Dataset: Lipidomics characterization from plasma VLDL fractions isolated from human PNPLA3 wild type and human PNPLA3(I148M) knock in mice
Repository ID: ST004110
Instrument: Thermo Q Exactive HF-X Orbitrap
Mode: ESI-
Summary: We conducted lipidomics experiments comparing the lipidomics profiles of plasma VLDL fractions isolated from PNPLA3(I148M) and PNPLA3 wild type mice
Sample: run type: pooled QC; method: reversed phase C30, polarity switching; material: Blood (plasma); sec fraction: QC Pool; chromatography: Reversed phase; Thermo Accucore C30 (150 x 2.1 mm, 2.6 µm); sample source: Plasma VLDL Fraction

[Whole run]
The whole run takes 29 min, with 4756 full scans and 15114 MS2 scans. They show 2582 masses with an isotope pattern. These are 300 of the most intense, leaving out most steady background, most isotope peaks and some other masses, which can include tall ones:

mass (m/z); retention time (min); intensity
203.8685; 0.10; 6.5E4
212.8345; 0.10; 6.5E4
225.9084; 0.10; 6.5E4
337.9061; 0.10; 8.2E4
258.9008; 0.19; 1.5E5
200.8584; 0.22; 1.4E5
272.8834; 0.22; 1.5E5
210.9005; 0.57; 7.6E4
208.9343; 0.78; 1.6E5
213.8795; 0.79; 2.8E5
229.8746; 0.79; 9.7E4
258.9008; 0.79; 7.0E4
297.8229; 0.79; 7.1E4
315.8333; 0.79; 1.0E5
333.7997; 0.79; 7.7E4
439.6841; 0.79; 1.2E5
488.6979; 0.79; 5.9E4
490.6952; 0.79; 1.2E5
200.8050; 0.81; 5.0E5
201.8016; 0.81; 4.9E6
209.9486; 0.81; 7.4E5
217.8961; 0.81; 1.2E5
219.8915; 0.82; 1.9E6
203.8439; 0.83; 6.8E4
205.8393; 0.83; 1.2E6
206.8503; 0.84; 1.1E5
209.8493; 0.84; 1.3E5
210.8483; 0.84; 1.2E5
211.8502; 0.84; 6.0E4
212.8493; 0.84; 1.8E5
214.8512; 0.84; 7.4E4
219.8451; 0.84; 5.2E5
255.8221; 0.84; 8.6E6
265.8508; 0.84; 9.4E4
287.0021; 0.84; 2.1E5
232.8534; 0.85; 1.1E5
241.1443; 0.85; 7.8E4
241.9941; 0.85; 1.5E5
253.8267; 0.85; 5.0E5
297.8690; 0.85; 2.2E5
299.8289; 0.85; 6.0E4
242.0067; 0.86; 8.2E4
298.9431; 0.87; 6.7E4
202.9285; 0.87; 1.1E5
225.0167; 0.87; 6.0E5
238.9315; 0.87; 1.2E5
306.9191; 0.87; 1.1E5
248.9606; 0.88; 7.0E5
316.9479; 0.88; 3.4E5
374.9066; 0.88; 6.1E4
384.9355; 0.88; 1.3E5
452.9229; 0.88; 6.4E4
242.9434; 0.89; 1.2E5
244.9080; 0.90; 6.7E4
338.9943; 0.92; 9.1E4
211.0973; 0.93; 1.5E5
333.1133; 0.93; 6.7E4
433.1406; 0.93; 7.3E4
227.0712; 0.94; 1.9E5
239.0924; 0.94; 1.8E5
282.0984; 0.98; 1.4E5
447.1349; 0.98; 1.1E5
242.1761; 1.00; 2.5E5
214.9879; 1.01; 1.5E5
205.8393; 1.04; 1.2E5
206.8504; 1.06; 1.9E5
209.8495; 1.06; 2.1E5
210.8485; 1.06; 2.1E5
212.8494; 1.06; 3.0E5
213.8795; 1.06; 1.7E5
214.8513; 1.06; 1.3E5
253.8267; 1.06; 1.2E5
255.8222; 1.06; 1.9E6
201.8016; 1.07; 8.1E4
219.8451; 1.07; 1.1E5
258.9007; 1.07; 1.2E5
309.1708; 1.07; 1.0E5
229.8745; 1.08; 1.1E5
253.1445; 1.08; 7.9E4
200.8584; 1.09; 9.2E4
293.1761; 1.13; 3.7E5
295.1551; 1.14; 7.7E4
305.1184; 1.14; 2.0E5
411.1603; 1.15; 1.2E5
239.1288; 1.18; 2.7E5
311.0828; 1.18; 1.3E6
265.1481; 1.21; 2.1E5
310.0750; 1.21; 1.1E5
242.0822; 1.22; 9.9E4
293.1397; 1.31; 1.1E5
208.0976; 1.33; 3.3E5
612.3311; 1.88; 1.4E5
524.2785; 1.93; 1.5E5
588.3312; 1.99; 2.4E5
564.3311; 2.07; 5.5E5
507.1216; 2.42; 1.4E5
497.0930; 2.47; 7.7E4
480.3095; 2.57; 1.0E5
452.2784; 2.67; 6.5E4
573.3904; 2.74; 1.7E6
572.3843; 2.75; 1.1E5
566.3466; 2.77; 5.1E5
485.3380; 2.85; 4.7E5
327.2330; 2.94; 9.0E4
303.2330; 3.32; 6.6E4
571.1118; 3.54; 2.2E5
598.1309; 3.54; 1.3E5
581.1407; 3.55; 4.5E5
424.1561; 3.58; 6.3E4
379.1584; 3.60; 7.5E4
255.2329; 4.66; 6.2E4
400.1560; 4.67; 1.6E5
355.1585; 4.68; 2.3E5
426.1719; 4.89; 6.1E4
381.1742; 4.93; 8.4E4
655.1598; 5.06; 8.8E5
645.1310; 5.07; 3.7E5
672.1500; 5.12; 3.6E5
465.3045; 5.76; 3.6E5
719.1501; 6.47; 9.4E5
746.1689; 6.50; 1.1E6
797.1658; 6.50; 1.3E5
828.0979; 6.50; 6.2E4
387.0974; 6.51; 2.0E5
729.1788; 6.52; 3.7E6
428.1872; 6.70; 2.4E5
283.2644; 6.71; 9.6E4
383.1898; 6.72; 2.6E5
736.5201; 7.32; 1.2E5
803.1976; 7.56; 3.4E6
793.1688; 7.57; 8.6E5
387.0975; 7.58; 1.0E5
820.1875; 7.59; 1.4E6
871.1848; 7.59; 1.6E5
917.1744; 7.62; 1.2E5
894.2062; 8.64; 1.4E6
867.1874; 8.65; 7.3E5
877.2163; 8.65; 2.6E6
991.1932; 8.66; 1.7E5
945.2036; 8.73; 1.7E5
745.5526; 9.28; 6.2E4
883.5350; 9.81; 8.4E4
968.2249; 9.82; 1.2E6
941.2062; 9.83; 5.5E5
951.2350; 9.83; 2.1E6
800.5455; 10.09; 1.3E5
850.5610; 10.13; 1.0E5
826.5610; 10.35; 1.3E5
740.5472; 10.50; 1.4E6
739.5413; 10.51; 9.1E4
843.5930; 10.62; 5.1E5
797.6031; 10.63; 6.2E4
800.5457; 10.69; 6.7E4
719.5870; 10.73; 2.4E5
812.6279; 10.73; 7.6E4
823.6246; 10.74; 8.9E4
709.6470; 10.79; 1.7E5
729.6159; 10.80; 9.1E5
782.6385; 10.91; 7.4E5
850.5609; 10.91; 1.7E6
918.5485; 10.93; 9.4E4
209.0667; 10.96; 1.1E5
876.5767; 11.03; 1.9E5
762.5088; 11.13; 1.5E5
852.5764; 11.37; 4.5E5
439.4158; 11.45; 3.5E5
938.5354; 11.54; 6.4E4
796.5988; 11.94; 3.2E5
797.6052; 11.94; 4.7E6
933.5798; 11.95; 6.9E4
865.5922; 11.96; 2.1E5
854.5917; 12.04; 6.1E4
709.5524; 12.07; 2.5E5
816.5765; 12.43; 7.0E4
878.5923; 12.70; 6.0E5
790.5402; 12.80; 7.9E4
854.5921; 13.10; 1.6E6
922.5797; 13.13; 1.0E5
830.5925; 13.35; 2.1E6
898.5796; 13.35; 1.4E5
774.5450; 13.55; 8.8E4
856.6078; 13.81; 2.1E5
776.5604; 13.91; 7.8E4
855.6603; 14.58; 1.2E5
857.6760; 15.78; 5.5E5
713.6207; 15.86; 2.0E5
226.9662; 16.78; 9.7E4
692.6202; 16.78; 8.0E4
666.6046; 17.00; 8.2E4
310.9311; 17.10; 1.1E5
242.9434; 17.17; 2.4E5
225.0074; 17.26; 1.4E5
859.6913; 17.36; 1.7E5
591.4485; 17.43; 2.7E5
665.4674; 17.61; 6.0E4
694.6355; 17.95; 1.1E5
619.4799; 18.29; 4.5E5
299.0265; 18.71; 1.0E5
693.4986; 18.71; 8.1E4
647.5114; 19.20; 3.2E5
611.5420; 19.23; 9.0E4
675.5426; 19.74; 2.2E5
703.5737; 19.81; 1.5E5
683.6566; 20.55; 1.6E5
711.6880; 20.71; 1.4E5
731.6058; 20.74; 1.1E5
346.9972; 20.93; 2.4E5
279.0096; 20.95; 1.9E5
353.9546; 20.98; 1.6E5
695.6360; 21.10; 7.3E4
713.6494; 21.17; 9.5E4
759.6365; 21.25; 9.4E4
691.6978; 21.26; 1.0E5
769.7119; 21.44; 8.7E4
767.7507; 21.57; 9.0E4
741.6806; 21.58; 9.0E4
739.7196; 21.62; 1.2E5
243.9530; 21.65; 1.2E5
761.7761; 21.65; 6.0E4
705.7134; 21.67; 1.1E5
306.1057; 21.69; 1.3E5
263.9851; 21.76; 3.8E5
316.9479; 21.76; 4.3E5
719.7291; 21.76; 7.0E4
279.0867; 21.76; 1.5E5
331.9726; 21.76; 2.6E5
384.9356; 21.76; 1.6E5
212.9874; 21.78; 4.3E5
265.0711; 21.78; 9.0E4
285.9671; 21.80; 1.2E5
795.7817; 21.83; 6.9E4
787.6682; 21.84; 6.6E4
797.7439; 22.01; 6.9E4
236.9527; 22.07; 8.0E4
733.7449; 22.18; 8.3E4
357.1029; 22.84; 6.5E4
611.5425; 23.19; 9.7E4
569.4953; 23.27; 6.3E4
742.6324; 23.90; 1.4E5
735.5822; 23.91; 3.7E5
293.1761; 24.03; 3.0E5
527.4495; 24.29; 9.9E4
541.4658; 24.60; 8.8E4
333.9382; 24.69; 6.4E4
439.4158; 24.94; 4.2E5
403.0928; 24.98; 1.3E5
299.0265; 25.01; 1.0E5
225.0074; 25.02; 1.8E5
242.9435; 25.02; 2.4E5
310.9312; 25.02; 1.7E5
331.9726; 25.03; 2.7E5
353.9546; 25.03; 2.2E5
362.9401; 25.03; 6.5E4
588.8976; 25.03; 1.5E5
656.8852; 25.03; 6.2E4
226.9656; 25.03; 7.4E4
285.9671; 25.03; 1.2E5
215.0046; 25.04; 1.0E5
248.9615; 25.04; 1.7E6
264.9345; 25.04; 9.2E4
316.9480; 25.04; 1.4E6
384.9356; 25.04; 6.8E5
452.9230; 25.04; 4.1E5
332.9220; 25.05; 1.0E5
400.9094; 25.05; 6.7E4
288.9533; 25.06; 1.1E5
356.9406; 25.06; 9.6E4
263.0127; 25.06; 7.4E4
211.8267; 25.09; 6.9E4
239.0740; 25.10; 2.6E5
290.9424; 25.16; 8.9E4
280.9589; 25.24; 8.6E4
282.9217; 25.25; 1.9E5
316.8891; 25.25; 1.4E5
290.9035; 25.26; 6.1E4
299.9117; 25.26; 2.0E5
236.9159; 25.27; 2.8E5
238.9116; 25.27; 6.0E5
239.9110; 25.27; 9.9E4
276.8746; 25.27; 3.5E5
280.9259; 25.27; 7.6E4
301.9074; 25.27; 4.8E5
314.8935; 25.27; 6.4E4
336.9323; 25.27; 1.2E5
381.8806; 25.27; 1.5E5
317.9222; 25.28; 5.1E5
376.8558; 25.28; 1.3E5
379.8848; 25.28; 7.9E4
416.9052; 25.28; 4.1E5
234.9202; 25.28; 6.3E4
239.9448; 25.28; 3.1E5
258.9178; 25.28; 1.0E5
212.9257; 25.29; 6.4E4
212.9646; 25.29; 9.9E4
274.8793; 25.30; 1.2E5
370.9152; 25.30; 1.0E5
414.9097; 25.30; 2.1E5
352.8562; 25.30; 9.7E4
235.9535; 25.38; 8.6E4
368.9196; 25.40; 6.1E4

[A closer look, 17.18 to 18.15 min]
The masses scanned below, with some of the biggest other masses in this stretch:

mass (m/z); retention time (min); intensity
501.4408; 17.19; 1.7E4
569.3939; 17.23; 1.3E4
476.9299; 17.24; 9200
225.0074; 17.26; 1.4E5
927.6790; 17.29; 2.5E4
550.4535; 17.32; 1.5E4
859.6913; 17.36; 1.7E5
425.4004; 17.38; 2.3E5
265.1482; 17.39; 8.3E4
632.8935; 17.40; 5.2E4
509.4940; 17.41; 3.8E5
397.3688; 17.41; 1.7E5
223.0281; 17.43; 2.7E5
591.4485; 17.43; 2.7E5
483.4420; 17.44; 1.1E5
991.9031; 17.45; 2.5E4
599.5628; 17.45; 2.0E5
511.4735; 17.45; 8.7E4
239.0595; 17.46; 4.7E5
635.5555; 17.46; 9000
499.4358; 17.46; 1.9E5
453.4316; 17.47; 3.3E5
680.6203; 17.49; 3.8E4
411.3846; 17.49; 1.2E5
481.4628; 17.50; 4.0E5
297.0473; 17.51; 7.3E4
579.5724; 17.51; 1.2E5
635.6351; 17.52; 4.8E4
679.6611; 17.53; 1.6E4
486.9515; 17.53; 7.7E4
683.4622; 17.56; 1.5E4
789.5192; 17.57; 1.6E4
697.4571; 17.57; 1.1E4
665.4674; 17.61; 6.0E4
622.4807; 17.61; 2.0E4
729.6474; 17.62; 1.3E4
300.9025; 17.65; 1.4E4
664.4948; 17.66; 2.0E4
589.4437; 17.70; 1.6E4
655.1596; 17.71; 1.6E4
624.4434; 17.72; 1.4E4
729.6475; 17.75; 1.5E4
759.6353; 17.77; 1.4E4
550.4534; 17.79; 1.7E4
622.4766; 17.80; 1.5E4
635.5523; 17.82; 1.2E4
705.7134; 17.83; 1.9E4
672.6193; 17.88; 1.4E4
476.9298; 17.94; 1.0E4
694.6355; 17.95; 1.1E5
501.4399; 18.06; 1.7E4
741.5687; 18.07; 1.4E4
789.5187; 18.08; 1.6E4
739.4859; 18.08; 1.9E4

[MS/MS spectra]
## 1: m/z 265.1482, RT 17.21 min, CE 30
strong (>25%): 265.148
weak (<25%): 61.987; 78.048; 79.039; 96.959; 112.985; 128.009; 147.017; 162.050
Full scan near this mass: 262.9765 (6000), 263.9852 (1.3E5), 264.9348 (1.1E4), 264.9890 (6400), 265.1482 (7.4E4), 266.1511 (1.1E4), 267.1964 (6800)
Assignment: Ion formula C12H25O4S-; adduct and structure open.

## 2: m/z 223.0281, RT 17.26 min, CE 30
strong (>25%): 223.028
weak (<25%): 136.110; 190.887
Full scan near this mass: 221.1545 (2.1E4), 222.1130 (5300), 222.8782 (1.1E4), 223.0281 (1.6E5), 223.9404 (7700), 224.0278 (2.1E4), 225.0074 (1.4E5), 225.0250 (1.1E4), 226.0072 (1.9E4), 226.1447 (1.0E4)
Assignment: Reads as inorganic or metal-containing ion. A better scan would help confirm this.

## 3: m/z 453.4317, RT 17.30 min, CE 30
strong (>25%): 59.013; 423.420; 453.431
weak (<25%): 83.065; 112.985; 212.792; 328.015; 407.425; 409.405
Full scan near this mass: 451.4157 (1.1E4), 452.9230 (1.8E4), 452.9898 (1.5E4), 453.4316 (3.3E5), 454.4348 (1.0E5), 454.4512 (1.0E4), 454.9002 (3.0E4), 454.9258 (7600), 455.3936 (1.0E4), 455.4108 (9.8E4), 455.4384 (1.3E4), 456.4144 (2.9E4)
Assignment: Ion formula C29H57O3-; adduct and structure open.

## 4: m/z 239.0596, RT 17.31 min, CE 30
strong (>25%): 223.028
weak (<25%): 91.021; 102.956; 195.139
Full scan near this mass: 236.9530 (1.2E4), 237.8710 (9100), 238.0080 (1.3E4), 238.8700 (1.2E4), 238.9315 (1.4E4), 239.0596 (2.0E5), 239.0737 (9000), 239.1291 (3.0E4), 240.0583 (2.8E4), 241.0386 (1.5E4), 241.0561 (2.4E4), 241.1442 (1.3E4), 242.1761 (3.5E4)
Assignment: Candidate ion formulas, none certain: C8H15O6S- 0.57; C11H12ClN2O2- 0.18. If right, neutral C8H16O6S, [M-H]-. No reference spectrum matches.

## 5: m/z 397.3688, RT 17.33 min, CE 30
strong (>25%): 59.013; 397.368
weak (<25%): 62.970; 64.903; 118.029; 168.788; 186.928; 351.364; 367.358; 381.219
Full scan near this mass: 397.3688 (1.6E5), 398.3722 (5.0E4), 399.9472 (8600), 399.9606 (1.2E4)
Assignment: Ion formula C25H49O3-; adduct and structure open.

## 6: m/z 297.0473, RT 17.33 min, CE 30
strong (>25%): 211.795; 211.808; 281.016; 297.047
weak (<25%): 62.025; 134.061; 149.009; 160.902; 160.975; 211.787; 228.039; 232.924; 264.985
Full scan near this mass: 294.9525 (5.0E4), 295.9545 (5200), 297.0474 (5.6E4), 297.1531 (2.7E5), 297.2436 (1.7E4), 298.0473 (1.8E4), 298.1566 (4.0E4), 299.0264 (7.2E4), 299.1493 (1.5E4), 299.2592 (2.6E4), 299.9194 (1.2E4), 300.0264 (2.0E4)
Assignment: Reads as inorganic or metal-containing ion. The spectrum may be mixed.

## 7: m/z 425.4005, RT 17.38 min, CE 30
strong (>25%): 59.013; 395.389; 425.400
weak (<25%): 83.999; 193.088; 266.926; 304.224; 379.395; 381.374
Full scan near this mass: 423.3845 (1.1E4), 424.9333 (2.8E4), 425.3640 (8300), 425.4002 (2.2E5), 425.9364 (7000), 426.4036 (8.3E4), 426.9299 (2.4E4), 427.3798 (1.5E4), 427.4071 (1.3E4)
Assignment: Ion formula C27H53O3-; adduct and structure open.

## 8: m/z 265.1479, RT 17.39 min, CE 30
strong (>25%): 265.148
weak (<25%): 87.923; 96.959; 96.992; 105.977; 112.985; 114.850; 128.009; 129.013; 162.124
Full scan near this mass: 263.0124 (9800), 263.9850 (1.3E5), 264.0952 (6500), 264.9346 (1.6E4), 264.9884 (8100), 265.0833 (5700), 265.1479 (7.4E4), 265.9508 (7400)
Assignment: Tentatively Dodecyl sulfate, CCCCCCCCCCCCOS(=O)(=O)O or a related isomer (C12H26O4S, [M-H]-).

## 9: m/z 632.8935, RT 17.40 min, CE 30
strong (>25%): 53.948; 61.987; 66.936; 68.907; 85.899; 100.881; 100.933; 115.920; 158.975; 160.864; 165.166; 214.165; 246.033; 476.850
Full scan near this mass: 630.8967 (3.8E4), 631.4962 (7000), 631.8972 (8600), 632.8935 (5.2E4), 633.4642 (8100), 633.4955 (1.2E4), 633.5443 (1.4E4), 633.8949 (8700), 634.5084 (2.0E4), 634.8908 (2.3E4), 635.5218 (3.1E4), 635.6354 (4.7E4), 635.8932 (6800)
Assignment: Reads as inorganic or metal-containing ion.

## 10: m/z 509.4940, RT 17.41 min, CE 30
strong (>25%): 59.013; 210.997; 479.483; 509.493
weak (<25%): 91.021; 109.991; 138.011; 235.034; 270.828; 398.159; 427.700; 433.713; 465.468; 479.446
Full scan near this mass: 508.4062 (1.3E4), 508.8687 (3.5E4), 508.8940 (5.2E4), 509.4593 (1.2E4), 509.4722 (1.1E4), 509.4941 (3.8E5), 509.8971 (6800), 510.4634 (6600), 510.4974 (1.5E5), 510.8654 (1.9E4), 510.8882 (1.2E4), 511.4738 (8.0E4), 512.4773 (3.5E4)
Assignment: Ion formula C33H65O3-; adduct and structure open.

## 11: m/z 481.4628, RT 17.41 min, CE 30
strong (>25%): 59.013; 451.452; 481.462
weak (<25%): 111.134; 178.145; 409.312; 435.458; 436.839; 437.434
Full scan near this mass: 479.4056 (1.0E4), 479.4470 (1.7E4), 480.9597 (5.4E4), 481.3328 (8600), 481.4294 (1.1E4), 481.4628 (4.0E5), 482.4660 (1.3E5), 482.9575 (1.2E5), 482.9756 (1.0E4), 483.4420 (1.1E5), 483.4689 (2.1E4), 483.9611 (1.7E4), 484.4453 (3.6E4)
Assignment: Ion formula C31H61O3-; adduct and structure open.

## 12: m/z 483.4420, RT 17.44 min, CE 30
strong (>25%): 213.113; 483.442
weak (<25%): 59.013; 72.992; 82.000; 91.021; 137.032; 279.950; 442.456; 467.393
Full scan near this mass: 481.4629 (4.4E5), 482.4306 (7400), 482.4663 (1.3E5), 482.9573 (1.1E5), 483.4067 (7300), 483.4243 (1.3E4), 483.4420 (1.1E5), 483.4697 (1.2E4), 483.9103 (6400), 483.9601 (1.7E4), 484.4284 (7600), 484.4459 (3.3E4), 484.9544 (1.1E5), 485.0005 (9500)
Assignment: Ion formula probably C30H59O4-. The spectrum may be mixed.

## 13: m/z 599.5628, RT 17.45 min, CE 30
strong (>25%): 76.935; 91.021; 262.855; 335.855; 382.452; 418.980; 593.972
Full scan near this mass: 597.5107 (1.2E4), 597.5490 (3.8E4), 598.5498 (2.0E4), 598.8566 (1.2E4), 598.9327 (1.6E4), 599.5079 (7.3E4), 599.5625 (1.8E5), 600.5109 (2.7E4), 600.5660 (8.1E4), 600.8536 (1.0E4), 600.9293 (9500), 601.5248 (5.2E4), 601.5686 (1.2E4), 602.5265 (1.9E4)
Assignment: Reads as inorganic or metal-containing ion.

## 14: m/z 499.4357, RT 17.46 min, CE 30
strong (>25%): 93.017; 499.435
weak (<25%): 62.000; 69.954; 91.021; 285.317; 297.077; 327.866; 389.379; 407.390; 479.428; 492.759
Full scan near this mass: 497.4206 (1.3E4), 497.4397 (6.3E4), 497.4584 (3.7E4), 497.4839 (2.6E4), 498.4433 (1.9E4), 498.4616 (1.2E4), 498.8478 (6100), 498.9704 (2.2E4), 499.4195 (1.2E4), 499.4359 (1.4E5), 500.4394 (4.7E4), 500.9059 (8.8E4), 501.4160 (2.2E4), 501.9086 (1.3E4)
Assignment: Ion formula probably C30H59O5-. This ion alone may not settle the call.

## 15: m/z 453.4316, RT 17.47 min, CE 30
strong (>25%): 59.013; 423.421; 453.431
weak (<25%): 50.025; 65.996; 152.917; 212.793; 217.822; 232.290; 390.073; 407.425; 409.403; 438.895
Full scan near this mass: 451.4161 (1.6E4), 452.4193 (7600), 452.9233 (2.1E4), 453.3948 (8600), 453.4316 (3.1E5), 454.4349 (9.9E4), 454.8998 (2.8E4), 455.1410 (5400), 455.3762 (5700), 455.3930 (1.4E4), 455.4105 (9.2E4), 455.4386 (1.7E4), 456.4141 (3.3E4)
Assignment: Ion formula C29H57O3-; adduct and structure open.

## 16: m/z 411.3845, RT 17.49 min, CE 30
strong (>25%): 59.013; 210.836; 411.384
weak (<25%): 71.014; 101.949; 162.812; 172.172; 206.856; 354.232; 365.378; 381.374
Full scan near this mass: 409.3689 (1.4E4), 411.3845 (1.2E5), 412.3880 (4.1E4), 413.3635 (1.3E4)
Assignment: Losses from the precursor: CH2O to 381.374, CH2O2 to 365.378. No formula scored well. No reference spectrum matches.

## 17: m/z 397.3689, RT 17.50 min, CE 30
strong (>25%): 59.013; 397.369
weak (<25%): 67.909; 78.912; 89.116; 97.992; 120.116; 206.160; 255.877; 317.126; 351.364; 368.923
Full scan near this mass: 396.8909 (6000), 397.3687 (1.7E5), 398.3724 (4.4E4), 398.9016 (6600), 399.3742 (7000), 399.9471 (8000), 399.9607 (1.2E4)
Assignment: Ion formula probably C25H49O3-.

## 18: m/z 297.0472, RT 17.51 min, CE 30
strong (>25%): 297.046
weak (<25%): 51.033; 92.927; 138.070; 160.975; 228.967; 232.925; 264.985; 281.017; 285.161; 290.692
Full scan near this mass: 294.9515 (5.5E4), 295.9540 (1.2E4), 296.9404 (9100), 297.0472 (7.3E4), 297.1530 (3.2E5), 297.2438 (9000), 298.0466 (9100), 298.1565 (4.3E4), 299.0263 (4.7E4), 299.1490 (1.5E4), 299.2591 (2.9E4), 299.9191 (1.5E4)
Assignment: Reads as inorganic or metal-containing ion. The spectrum may be mixed.

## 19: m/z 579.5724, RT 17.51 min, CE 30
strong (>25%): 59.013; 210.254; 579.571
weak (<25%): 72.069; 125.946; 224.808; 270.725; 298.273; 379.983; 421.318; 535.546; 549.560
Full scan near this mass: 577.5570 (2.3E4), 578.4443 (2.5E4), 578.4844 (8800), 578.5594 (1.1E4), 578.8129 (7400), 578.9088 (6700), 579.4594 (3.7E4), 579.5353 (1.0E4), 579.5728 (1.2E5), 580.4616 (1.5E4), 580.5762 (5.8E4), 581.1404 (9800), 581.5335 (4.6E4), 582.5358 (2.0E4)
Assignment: Ion formula probably C38H75O3-.

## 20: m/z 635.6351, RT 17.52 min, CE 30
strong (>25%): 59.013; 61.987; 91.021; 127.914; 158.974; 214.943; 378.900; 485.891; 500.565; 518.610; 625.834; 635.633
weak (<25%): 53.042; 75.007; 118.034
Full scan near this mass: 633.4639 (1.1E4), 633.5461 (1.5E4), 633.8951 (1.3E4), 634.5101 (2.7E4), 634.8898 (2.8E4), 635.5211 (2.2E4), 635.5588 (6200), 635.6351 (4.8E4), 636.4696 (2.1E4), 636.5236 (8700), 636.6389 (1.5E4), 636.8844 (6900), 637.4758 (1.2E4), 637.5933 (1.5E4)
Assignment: Reads as inorganic or metal-containing ion.

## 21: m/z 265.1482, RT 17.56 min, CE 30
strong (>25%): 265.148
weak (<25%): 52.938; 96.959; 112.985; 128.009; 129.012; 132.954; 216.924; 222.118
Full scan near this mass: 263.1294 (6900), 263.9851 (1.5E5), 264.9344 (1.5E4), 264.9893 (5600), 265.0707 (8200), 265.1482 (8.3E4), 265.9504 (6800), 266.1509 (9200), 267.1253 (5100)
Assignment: Tentatively Dodecyl sulfate, CCCCCCCCCCCCOS(=O)(=O)O or a related isomer (C12H26O4S, [M-H]-).

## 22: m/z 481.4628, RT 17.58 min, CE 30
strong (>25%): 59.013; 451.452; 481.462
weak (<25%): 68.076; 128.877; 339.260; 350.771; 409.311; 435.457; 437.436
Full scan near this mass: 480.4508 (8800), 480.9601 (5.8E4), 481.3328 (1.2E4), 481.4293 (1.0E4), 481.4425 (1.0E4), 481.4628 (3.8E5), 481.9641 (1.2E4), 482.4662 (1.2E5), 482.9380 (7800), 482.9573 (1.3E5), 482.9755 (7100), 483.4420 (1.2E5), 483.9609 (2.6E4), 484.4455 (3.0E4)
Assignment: Ion formula C31H61O3-; adduct and structure open.

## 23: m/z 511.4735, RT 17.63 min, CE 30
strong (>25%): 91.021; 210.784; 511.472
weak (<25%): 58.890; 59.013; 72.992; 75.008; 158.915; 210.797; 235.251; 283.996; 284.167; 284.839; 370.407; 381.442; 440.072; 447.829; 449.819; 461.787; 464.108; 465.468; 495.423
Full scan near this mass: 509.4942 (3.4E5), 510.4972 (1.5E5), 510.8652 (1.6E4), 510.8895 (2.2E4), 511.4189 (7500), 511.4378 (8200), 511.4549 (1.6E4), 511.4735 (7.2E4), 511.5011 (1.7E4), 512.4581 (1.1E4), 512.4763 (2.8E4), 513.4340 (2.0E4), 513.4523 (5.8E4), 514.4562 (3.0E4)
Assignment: Losses from the precursor: CH2O2 to 465.468. No formula scored well. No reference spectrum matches.

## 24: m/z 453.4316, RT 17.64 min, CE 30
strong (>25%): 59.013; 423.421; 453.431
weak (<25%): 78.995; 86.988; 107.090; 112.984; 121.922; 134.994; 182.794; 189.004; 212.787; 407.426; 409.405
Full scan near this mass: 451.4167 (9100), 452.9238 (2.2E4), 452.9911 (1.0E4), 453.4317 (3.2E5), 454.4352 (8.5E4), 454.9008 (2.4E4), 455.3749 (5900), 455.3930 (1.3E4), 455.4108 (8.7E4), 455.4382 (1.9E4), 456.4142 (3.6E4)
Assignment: Ion formula C29H57O3-; adduct and structure open.

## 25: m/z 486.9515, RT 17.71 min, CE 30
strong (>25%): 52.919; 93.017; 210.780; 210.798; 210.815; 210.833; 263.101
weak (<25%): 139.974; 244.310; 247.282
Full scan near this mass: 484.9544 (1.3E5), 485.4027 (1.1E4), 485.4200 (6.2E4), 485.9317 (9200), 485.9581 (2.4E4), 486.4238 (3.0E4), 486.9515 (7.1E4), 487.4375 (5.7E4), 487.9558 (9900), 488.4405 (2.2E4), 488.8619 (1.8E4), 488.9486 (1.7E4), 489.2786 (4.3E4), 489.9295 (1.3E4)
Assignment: Reads as inorganic or metal-containing ion.

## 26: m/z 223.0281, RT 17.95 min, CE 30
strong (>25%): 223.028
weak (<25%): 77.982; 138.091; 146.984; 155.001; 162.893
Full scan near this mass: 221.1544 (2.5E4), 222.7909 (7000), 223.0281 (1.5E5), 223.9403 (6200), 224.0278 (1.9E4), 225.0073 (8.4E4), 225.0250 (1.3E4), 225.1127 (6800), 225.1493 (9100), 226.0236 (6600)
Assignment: Reads as inorganic or metal-containing ion.

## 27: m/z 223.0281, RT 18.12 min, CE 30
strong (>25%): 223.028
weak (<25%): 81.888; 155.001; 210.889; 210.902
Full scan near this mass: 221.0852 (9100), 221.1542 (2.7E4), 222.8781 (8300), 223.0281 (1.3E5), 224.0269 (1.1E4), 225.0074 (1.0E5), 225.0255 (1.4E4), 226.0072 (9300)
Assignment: Reads as inorganic or metal-containing ion.

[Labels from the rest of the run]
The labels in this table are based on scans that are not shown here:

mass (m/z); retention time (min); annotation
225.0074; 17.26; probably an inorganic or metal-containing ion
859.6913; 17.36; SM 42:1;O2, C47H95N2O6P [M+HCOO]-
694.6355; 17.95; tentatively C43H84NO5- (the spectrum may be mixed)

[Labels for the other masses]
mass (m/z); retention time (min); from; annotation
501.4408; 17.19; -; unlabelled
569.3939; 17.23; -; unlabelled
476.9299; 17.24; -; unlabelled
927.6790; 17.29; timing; probably [M+HCOO+HCOONa]- of the molecule that gives 859.6913 (SM 42:1;O2)
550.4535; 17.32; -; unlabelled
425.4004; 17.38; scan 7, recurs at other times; probably C27H53O3- (perhaps background, or a peak's tail)
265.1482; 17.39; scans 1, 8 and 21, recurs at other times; tentatively Dodecyl sulfate or an isomer, C12H26O4S [M-H]-, usually a lab contaminant (perhaps background, or a peak's tail)
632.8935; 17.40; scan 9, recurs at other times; probably an inorganic or metal-containing ion (perhaps background, or a peak's tail)
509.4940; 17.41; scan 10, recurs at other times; probably C33H65O3- (perhaps background, or a peak's tail)
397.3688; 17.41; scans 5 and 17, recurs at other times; probably C25H49O3- (perhaps background, or a peak's tail)
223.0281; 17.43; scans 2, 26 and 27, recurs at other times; probably an inorganic or metal-containing ion (perhaps background, or a peak's tail)
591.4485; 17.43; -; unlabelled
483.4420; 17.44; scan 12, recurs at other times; tentatively C30H59O4- (the spectrum may be mixed) (perhaps background, or a peak's tail)
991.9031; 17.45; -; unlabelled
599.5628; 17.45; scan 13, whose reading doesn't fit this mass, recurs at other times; unlabelled (perhaps background, or a peak's tail)
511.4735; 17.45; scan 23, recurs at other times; unlabelled (perhaps background, or a peak's tail)
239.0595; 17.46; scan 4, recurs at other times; unlabelled (perhaps background, or a peak's tail)
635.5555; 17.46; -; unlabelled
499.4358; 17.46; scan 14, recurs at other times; tentatively C30H59O5- (perhaps background, or a peak's tail)
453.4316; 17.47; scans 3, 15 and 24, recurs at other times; probably C29H57O3- (perhaps background, or a peak's tail)
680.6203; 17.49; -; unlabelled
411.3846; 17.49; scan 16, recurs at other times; unlabelled (perhaps background, or a peak's tail)
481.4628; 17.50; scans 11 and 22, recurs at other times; probably C31H61O3- (perhaps background, or a peak's tail)
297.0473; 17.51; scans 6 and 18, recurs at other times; probably an inorganic or metal-containing ion (perhaps background, or a peak's tail)
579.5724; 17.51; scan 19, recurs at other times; tentatively C38H75O3- (perhaps background, or a peak's tail)
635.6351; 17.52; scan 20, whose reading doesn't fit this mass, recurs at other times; unlabelled (perhaps background, or a peak's tail)
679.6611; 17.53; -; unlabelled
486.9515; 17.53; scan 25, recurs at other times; probably an inorganic or metal-containing ion (perhaps background, or a peak's tail)
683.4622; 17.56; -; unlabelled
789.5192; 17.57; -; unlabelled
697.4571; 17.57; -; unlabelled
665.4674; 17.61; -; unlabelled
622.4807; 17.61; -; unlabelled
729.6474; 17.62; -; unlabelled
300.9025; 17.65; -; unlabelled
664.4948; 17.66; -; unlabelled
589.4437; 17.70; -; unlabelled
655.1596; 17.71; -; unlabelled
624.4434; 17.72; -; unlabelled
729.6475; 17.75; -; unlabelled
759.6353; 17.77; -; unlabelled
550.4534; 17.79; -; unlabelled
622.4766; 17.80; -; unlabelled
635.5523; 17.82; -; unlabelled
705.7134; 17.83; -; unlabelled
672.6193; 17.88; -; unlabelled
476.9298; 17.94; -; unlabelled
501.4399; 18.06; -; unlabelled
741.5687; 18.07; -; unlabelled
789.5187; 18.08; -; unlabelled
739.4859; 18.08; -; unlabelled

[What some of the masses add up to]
- At 17.36 min, 2 masses probably come from one molecule, SM 42:1;O2 (C47H95N2O6P): 859.6913 [M+HCOO]- and 927.6790 [M+HCOO+HCOONa]-.